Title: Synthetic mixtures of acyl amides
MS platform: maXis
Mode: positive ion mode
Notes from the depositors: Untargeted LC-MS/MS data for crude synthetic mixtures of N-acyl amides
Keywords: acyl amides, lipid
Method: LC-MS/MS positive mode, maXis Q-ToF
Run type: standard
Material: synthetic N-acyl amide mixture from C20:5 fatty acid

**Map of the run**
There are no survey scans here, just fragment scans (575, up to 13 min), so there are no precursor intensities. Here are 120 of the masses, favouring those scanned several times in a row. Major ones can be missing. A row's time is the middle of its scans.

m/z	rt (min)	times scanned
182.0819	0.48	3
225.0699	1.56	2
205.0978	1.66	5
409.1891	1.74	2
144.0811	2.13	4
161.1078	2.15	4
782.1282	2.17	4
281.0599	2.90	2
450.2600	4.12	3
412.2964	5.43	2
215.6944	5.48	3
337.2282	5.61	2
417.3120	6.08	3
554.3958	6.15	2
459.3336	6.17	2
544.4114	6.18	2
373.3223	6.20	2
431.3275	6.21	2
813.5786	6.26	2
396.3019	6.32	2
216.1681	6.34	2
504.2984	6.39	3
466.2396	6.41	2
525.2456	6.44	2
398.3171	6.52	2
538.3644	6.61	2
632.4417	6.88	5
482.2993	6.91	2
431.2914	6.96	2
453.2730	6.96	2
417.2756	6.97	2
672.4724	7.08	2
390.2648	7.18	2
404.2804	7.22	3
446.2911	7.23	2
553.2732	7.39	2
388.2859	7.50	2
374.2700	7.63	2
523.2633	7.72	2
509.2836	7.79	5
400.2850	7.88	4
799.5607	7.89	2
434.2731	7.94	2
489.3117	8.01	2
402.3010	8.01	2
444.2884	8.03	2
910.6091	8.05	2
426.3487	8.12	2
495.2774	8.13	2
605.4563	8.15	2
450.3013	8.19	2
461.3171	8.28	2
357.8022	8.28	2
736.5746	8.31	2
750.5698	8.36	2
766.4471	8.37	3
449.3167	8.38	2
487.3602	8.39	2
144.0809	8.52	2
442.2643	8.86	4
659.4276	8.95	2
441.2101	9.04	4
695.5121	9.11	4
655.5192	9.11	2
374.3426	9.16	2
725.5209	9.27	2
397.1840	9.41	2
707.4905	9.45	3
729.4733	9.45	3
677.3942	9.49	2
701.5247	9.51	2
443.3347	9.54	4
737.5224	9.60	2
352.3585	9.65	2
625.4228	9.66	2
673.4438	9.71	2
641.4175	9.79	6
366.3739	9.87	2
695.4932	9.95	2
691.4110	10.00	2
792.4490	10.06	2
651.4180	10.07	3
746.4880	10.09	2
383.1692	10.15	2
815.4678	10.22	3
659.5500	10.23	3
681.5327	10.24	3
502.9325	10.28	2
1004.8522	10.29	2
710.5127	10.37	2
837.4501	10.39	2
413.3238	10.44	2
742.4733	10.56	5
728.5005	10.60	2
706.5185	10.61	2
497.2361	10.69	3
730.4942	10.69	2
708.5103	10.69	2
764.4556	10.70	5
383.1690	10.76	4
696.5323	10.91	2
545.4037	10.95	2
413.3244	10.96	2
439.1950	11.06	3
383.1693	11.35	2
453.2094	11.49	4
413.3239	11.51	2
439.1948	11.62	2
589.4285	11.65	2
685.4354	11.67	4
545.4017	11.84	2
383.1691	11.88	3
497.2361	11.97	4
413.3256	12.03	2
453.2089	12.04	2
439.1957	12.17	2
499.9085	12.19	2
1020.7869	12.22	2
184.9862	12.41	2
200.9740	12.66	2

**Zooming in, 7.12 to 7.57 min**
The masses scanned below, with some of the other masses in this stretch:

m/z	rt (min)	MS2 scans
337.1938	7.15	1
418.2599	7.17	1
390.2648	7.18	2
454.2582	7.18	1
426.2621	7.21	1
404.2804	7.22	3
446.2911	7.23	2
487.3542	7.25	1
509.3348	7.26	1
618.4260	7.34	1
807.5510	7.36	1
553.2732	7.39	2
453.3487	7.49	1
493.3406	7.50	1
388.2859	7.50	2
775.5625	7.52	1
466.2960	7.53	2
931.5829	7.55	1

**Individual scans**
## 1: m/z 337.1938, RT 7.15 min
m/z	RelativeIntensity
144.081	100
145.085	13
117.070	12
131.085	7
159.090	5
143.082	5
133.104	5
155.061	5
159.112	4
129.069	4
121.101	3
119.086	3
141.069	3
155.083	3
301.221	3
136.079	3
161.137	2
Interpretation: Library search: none. No formula scored well. Small ions: 144.081 C10H10N+, 143.082 C6H11N2O2+, 131.085 C10H11+, 117.070 C9H9+.

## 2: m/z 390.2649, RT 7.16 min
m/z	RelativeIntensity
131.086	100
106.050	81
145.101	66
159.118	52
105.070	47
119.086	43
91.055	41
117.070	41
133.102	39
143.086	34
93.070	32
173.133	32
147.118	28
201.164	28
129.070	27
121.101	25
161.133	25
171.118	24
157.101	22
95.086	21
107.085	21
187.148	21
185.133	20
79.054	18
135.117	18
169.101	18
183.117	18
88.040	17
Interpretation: Likely formula C23H35NO4 ([M+H]+, ion C23H36NO4+). Class: Carboxylic acids and derivatives.
Fragment ions:
- 79.054 C6H7+
- 88.040 C3H6NO2+
- 91.055 C7H7+
- 93.070 C7H9+
- 95.086 C7H11+
- 105.070 C8H9+
- 106.050 C3H8NO3+
- 107.085 C8H11+
- 117.070 C9H9+
- 119.086 C9H11+
- 121.101 C9H13+
- 129.070 C10H9+
- 131.086 C10H11+
- 133.102 C10H13+
- 135.117 C10H15+
- 143.086 C11H11+
- 145.101 C11H13+
- 147.118 C11H15+
- 157.101 C12H13+
- 159.118 C12H15+
- 161.133 C12H17+
- 169.101 C13H13+
- 171.118 C13H15+
- 173.133 C13H17+
- 183.117 C14H15+
- 185.133 C14H17+
- 187.148 C14H19+
- 201.164 C15H21+

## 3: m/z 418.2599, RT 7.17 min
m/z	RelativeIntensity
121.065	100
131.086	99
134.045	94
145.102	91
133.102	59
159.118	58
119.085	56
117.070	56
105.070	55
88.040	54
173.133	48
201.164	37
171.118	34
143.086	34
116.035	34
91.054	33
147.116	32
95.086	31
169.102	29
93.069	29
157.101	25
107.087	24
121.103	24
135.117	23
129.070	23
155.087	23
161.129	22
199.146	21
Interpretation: [M+H]+ of FA 20:5 amide of aspartic acid, C24H35NO5; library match, given at the level the spectrum supports.
Fragment ions:
- 88.040 C3H6NO2+
- 91.054 C7H7+
- 95.086 C7H11+
- 105.070 C8H9+
- 107.087 C8H11+
- 116.035 C4H6NO3+
- 117.070 C9H9+
- 119.085 C9H11+
- 121.065 C8H9O+
- 129.070 C10H9+
- 131.086 C10H11+
- 133.102 C10H13+
- 134.045 C4H8NO4+
- 135.117 C10H15+
- 143.086 C11H11+
- 145.102 C11H13+
- 157.101 C12H13+
- 159.118 C12H15+
- 169.102 C13H13+
- 171.118 C13H15+
- 173.133 C13H17+
- 201.164 C15H21+

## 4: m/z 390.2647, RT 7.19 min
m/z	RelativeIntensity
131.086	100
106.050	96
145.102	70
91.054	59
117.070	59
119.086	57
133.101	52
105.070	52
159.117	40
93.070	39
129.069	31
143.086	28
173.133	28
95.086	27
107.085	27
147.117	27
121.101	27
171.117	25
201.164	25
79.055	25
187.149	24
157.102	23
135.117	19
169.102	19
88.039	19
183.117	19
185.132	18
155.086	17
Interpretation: Likely formula C23H35NO4 ([M+H]+, ion C23H36NO4+). Class: Carboxylic acids and derivatives.
Fragment ions:
- 79.055 C6H7+
- 88.039 C3H6NO2+
- 91.054 C7H7+
- 93.070 C7H9+
- 95.086 C7H11+
- 105.070 C8H9+
- 106.050 C3H8NO3+
- 107.085 C8H11+
- 117.070 C9H9+
- 119.086 C9H11+
- 121.101 C9H13+
- 129.069 C10H9+
- 131.086 C10H11+
- 133.101 C10H13+
- 135.117 C10H15+
- 143.086 C11H11+
- 145.102 C11H13+
- 147.117 C11H15+
- 155.086 C12H11+
- 157.102 C12H13+
- 159.117 C12H15+
- 169.102 C13H13+
- 171.117 C13H15+
- 173.133 C13H17+
- 183.117 C14H15+
- 185.132 C14H17+
- 187.149 C14H19+
- 201.164 C15H21+

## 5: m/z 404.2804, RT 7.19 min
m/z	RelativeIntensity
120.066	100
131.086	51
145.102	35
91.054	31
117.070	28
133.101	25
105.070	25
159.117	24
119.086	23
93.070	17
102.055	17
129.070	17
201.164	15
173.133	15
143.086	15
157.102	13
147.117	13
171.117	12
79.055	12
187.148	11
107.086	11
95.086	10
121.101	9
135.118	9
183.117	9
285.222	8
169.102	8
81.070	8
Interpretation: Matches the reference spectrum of FA 20:5 amide of threonine: C24H37NO4, ion [M+H]+. Double-bond position and branching are not determined.
Fragment ions:
- 79.055 C6H7+
- 81.070 C6H9+
- 91.054 C7H7+
- 93.070 C7H9+
- 95.086 C7H11+
- 102.055 C4H8NO2+
- 105.070 C8H9+
- 107.086 C8H11+
- 117.070 C9H9+
- 119.086 C9H11+
- 120.066 C4H10NO3+
- 121.101 C9H13+
- 129.070 C10H9+
- 131.086 C10H11+
- 133.101 C10H13+
- 135.118 C10H15+
- 143.086 C11H11+
- 145.102 C11H13+
- 147.117 C11H15+
- 157.102 C12H13+
- 159.117 C12H15+
- 169.102 C13H13+
- 171.117 C13H15+
- 173.133 C13H17+
- 183.117 C14H15+
- 187.148 C14H19+
- 201.164 C15H21+
- 285.222 C20H29O+

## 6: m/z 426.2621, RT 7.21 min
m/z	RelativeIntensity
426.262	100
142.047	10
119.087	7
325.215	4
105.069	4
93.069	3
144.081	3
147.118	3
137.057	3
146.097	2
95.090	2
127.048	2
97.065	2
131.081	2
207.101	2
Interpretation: Comes out with scan 5, and the two masses fit one molecule, C24H37NO4, as [M+H]+ there and [M+Na]+ here. The ion is then C24H37NNaO4+.
Fragment ions:
- 97.065 C6H9O+
- 119.087 C9H11+
- 137.057 C6H10NaO2+
- 144.081 C10H10N+
- 146.097 C10H12N+
- 147.118 C11H15+
- 207.101 C12H15O3+
- 325.215 C20H30NaO2+
- 426.262 C24H37NNaO4+ precursor

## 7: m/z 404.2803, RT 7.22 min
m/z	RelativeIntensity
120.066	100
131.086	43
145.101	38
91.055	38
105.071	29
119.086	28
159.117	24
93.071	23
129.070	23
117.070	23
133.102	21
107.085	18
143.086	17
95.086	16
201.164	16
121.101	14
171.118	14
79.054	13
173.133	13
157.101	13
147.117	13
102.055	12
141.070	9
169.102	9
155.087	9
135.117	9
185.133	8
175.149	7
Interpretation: Lipid FA 20:5 amide of threonine (C24H37NO4, [M+H]+), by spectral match. The chain is known only by its carbons and double bonds. Belongs to N-acyl amide.
Fragment ions:
- 79.054 C6H7+
- 91.055 C7H7+
- 93.071 C7H9+
- 95.086 C7H11+
- 102.055 C4H8NO2+
- 105.071 C8H9+
- 107.085 C8H11+
- 117.070 C9H9+
- 119.086 C9H11+
- 120.066 C4H10NO3+
- 121.101 C9H13+
- 129.070 C10H9+
- 131.086 C10H11+
- 133.102 C10H13+
- 135.117 C10H15+
- 141.070 C11H9+
- 143.086 C11H11+
- 145.101 C11H13+
- 147.117 C11H15+
- 155.087 C12H11+
- 157.101 C12H13+
- 159.117 C12H15+
- 169.102 C13H13+
- 173.133 C13H17+
- 175.149 C13H19+
- 185.133 C14H17+
- 201.164 C15H21+

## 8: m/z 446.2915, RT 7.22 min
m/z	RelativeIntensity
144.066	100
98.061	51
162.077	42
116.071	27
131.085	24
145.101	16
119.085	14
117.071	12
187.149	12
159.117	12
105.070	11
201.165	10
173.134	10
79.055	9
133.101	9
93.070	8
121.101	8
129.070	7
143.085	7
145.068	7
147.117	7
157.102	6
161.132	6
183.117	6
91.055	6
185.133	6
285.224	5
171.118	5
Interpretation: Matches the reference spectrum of FA 20:5 amide of aminoadipate: C26H39NO5, ion [M+H]+. Belongs to N-acyl amide.
Fragment ions:
- 79.055 C6H7+
- 91.055 C7H7+
- 93.070 C7H9+
- 98.061 C5H8NO+
- 105.070 C8H9+
- 116.071 C5H10NO2+
- 117.071 C9H9+
- 119.085 C9H11+
- 121.101 C9H13+
- 129.070 C10H9+
- 131.085 C10H11+
- 133.101 C10H13+
- 143.085 C11H11+
- 144.066 C6H10NO3+
- 145.101 C11H13+
- 147.117 C11H15+
- 157.102 C12H13+
- 159.117 C12H15+
- 161.132 C12H17+
- 162.077 C6H12NO4+
- 171.118 C13H15+
- 173.134 C13H17+
- 183.117 C14H15+
- 185.133 C14H17+
- 187.149 C14H19+
- 201.165 C15H21+

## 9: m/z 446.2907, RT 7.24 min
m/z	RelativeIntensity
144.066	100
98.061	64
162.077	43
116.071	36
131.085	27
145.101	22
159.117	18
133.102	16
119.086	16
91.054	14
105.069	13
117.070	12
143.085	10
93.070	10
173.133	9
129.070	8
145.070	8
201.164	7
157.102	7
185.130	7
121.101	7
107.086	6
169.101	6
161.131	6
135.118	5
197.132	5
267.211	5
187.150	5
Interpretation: [M+H]+ of FA 20:5 amide of aminoadipate, C26H39NO5; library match, given at the level the spectrum supports.
Fragment ions:
- 91.054 C7H7+
- 93.070 C7H9+
- 98.061 C5H8NO+
- 107.086 C8H11+
- 116.071 C5H10NO2+
- 117.070 C9H9+
- 119.086 C9H11+
- 121.101 C9H13+
- 129.070 C10H9+
- 131.085 C10H11+
- 133.102 C10H13+
- 135.118 C10H15+
- 143.085 C11H11+
- 144.066 C6H10NO3+
- 145.101 C11H13+
- 157.102 C12H13+
- 159.117 C12H15+
- 162.077 C6H12NO4+
- 169.101 C13H13+
- 173.133 C13H17+
- 197.132 C15H17+
- 201.164 C15H21+
- 267.211 C20H27+

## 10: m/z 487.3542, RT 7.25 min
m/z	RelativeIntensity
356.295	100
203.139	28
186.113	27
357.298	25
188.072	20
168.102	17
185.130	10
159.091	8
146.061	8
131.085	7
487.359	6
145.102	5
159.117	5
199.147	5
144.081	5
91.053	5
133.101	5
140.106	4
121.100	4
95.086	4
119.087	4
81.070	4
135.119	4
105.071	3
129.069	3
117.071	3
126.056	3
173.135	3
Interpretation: Ion formula probably C29H47N2O4+.
Fragment ions:
- 95.086 C7H11+
- 131.085 C10H11+
- 133.101 C10H13+
- 144.081 C10H10N+
- 145.102 C11H13+
- 146.061 C9H8NO+
- 159.117 C12H15+
- 168.102 C9H14NO2+
- 186.113 C9H16NO3+
- 188.072 C11H10NO2+
- 203.139 C9H19N2O3+
- 356.295 C24H38NO+
- 487.359 C29H47N2O4+ precursor

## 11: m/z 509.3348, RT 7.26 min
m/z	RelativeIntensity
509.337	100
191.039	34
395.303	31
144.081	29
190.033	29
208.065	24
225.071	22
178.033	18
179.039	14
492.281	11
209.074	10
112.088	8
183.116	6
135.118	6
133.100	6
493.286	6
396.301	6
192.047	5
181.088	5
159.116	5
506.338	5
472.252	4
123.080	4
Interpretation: Ion formula probably C29H46N2NaO4+. Another ion of the same compound would help confirm this.

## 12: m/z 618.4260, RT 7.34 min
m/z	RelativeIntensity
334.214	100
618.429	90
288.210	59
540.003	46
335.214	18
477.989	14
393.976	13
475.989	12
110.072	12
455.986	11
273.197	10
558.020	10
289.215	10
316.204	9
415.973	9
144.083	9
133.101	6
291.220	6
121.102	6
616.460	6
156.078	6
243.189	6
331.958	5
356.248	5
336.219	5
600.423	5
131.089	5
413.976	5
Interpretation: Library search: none. No formula scored well. Small ions: 133.101 C10H13+, 121.102 C9H13+, 110.072 C5H8N3+.

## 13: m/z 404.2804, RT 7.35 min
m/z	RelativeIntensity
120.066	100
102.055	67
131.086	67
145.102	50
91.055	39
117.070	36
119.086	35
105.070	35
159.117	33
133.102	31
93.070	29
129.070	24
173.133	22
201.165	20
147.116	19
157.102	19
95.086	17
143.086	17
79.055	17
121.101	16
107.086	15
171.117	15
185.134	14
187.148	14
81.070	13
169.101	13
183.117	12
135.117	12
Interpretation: [M+H]+ of FA 20:5 amide of threonine, C24H37NO4; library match, given at the level the spectrum supports.
Fragment ions:
- 79.055 C6H7+
- 81.070 C6H9+
- 91.055 C7H7+
- 93.070 C7H9+
- 95.086 C7H11+
- 102.055 C4H8NO2+
- 105.070 C8H9+
- 107.086 C8H11+
- 117.070 C9H9+
- 119.086 C9H11+
- 120.066 C4H10NO3+
- 121.101 C9H13+
- 129.070 C10H9+
- 131.086 C10H11+
- 133.102 C10H13+
- 135.117 C10H15+
- 143.086 C11H11+
- 145.102 C11H13+
- 147.116 C11H15+
- 157.102 C12H13+
- 159.117 C12H15+
- 169.101 C13H13+
- 171.117 C13H15+
- 173.133 C13H17+
- 183.117 C14H15+
- 185.134 C14H17+
- 187.148 C14H19+
- 201.165 C15H21+

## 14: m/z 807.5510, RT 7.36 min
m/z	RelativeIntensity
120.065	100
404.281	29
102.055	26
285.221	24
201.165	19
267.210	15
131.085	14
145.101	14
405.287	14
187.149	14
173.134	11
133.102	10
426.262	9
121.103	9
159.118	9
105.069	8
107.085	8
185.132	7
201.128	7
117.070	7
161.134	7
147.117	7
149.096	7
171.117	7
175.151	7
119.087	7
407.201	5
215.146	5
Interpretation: Ion formula probably C48H75N2O8+. Another ion of the same compound would help confirm this.
Fragment ions:
- 102.055 C4H8NO2+
- 117.070 C9H9+
- 120.065 C4H10NO3+
- 131.085 C10H11+
- 133.102 C10H13+
- 145.101 C11H13+
- 147.117 C11H15+
- 149.096 C10H13O+
- 159.118 C12H15+
- 171.117 C13H15+
- 173.134 C13H17+
- 185.132 C14H17+
- 187.149 C14H19+
- 201.128 C14H17O+
- 201.165 C15H21+
- 285.221 C20H29O+
- 404.281 C24H38NO4+
- 407.201 C29H27O2+

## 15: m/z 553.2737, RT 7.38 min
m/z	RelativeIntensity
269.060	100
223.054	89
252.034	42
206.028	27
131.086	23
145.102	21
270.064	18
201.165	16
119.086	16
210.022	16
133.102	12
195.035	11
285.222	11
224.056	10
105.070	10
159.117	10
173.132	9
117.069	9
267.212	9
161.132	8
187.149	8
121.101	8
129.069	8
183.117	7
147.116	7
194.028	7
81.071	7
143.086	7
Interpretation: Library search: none. No formula scored well. Small ions: 173.132 C13H17+, 159.117 C12H15+, 145.102 C11H13+, 143.086 C11H11+, 131.086 C10H11+, 121.101 C9H13+, 119.086 C9H11+, 105.070 C8H9+.

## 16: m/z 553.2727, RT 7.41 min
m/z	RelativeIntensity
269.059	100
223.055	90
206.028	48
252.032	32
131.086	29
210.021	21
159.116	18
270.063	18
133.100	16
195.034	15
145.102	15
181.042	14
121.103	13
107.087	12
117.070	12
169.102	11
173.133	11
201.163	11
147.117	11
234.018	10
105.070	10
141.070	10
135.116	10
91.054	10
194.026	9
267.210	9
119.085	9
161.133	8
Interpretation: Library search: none. No formula scored well. Small ions: 173.133 C13H17+, 169.102 C13H13+, 161.133 C12H17+, 147.117 C11H15+, 141.070 C11H9+, 131.086 C10H11+, 119.085 C9H11+, 117.070 C9H9+, 105.070 C8H9+, 91.054 C7H7+.

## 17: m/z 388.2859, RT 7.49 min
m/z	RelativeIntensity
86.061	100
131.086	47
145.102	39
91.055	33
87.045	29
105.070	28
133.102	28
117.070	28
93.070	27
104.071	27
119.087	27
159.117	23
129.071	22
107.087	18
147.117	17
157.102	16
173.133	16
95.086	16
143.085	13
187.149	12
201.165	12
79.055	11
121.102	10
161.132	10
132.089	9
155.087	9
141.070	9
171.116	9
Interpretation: The ion is C24H38NO3+. Class: Carboxylic acids and derivatives.
Fragment ions:
- 79.055 C6H7+
- 86.061 C4H8NO+
- 87.045 C4H7O2+
- 91.055 C7H7+
- 93.070 C7H9+
- 95.086 C7H11+
- 104.071 C4H10NO2+
- 105.070 C8H9+
- 107.087 C8H11+
- 117.070 C9H9+
- 119.087 C9H11+
- 121.102 C9H13+
- 131.086 C10H11+
- 133.102 C10H13+
- 141.070 C11H9+
- 145.102 C11H13+
- 147.117 C11H15+
- 155.087 C12H11+
- 157.102 C12H13+
- 159.117 C12H15+
- 161.132 C12H17+
- 173.133 C13H17+
- 187.149 C14H19+
- 201.165 C15H21+

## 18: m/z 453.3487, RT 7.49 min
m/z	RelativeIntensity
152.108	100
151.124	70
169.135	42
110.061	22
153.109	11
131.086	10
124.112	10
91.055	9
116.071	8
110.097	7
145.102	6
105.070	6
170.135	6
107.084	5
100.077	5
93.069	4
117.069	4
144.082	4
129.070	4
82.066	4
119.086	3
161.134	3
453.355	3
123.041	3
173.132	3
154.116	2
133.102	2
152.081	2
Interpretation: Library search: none. Formula candidates: C29H45N2O2+, score 0.59. Top candidate: [M+H]+ of C29H44N2O2. Assuming C29H45N2O2+: fragments: 169.135 C9H17N2O+, 152.108 C9H14NO+, 151.124 C9H15N2+, 145.102 C11H13+, 131.086 C10H11+, 124.112 C8H14N+, 116.071 C5H10NO2+, 110.097 C7H12N+, 110.061 C6H8NO+, 105.070 C8H9+, 100.077 C5H10NO+, 93.069 C7H9+, 91.055 C7H7+.

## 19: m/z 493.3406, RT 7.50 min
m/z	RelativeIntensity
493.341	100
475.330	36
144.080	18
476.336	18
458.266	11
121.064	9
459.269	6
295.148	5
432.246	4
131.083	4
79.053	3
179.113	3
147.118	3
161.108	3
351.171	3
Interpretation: Ion formula probably C29H46N2NaO3+.
Fragment ions:
- 121.064 C8H9O+
- 147.118 C11H15+
- 161.108 C10H13N2+
- 475.330 C29H44N2NaO2+ loss of H2O
- 476.336 C29H45N2NaO2+•
- 493.341 C29H46N2NaO3+ precursor

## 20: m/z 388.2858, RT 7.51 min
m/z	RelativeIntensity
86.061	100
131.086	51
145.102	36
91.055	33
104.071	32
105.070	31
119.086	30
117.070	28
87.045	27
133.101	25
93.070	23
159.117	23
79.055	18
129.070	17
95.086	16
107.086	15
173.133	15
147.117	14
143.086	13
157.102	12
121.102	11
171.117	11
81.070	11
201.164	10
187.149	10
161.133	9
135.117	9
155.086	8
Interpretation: The ion is C24H38NO3+. Class: Carboxylic acids and derivatives.
Fragment ions:
- 79.055 C6H7+
- 81.070 C6H9+
- 86.061 C4H8NO+
- 87.045 C4H7O2+
- 91.055 C7H7+
- 93.070 C7H9+
- 95.086 C7H11+
- 104.071 C4H10NO2+
- 105.070 C8H9+
- 107.086 C8H11+
- 117.070 C9H9+
- 119.086 C9H11+
- 121.102 C9H13+
- 129.070 C10H9+
- 131.086 C10H11+
- 133.101 C10H13+
- 135.117 C10H15+
- 143.086 C11H11+
- 145.102 C11H13+
- 147.117 C11H15+
- 155.086 C12H11+
- 157.102 C12H13+
- 159.117 C12H15+
- 161.133 C12H17+
- 171.117 C13H15+
- 173.133 C13H17+
- 187.149 C14H19+
- 201.164 C15H21+

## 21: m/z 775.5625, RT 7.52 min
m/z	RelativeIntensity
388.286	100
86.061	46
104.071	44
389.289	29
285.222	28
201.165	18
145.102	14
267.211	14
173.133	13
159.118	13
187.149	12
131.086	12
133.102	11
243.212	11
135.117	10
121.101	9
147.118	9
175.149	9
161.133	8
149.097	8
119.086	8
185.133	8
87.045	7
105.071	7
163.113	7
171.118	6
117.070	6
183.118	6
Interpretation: Ion formula probably C48H75N2O6+. Another ion of the same compound would help confirm this.
Fragment ions:
- 86.061 C4H8NO+
- 87.045 C4H7O2+
- 104.071 C4H10NO2+
- 117.070 C9H9+
- 119.086 C9H11+
- 121.101 C9H13+
- 131.086 C10H11+
- 133.102 C10H13+
- 135.117 C10H15+
- 145.102 C11H13+
- 147.118 C11H15+
- 149.097 C10H13O+
- 159.118 C12H15+
- 161.133 C12H17+
- 163.113 C11H15O+
- 171.118 C13H15+
- 173.133 C13H17+
- 175.149 C13H19+
- 183.118 C14H15+
- 185.133 C14H17+
- 187.149 C14H19+
- 201.165 C15H21+
- 243.212 C18H27+
- 267.211 C20H27+
- 285.222 C20H29O+
- 388.286 C24H38NO3+

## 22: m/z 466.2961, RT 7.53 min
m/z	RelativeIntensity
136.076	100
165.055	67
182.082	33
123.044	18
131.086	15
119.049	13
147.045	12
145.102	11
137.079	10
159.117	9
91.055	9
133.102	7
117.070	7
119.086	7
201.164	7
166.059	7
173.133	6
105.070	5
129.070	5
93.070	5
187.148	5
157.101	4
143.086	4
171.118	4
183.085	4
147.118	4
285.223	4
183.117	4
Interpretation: [M+H]+ of FA 20:5 amide of tyrosine, C29H39NO4; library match, given at the level the spectrum supports. Double-bond position and branching are not determined.
Fragment ions:
- 91.055 C7H7+
- 93.070 C7H9+
- 105.070 C8H9+
- 117.070 C9H9+
- 119.049 C8H7O+
- 119.086 C9H11+
- 123.044 C7H7O2+
- 129.070 C10H9+
- 131.086 C10H11+
- 133.102 C10H13+
- 136.076 C8H10NO+
- 143.086 C11H11+
- 145.102 C11H13+
- 147.045 C9H7O2+
- 147.118 C11H15+
- 157.101 C12H13+
- 159.117 C12H15+
- 165.055 C9H9O3+
- 173.133 C13H17+
- 182.082 C9H12NO3+
- 183.117 C14H15+
- 187.148 C14H19+
- 201.164 C15H21+

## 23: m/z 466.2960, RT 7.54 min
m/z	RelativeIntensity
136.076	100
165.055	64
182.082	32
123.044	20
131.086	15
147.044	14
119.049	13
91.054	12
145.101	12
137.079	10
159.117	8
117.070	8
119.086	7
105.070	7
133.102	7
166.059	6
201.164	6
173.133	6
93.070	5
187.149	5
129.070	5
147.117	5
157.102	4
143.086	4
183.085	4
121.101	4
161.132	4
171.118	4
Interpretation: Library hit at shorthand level: FA 20:5 amide of tyrosine | C29H39NO4 | [M+H]+. The chain is known only by its carbons and double bonds. Belongs to N-acyl amide.
Fragment ions:
- 91.054 C7H7+
- 93.070 C7H9+
- 105.070 C8H9+
- 117.070 C9H9+
- 119.049 C8H7O+
- 119.086 C9H11+
- 121.101 C9H13+
- 123.044 C7H7O2+
- 129.070 C10H9+
- 131.086 C10H11+
- 133.102 C10H13+
- 136.076 C8H10NO+
- 143.086 C11H11+
- 145.101 C11H13+
- 147.044 C9H7O2+
- 147.117 C11H15+
- 157.102 C12H13+
- 159.117 C12H15+
- 161.132 C12H17+
- 165.055 C9H9O3+
- 171.118 C13H15+
- 173.133 C13H17+
- 182.082 C9H12NO3+
- 187.149 C14H19+
- 201.164 C15H21+

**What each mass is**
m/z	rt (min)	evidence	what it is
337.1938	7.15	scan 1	not assigned
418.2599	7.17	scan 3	putatively FA 20:5 amide of aspartic acid, C24H35NO5 [M+H]+
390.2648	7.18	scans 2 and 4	probably C23H35NO4 [M+H]+
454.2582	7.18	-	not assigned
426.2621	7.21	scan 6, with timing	probably [M+Na]+ of the molecule that gives 404.2804 (putatively FA 20:5 amide of threonine)
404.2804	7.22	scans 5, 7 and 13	putatively FA 20:5 amide of threonine, C24H37NO4 [M+H]+
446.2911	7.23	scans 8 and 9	putatively FA 20:5 amide of aminoadipate, C26H39NO5 [M+H]+
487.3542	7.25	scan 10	tentatively C29H47N2O4+
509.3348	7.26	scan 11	tentatively C29H46N2NaO4+
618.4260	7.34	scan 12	not assigned
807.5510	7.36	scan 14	tentatively C48H75N2O8+
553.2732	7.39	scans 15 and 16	not assigned
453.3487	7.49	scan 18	not assigned
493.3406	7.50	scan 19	tentatively C29H46N2NaO3+
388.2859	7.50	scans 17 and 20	C24H38NO3+
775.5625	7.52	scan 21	tentatively C48H75N2O6+
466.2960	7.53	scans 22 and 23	putatively FA 20:5 amide of tyrosine, C29H39NO4 [M+H]+
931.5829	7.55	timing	probably [2M+H]+ of the molecule that gives 466.2960 (putatively FA 20:5 amide of tyrosine)

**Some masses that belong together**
- At 7.22 min, 2 masses probably come from one molecule, putatively FA 20:5 amide of threonine (C24H37NO4): 404.2804 [M+H]+ and 426.2621 [M+Na]+.
- At 7.53 min, 2 masses probably come from one molecule, putatively FA 20:5 amide of tyrosine (C29H39NO4): 466.2960 [M+H]+ and 931.5829 [2M+H]+.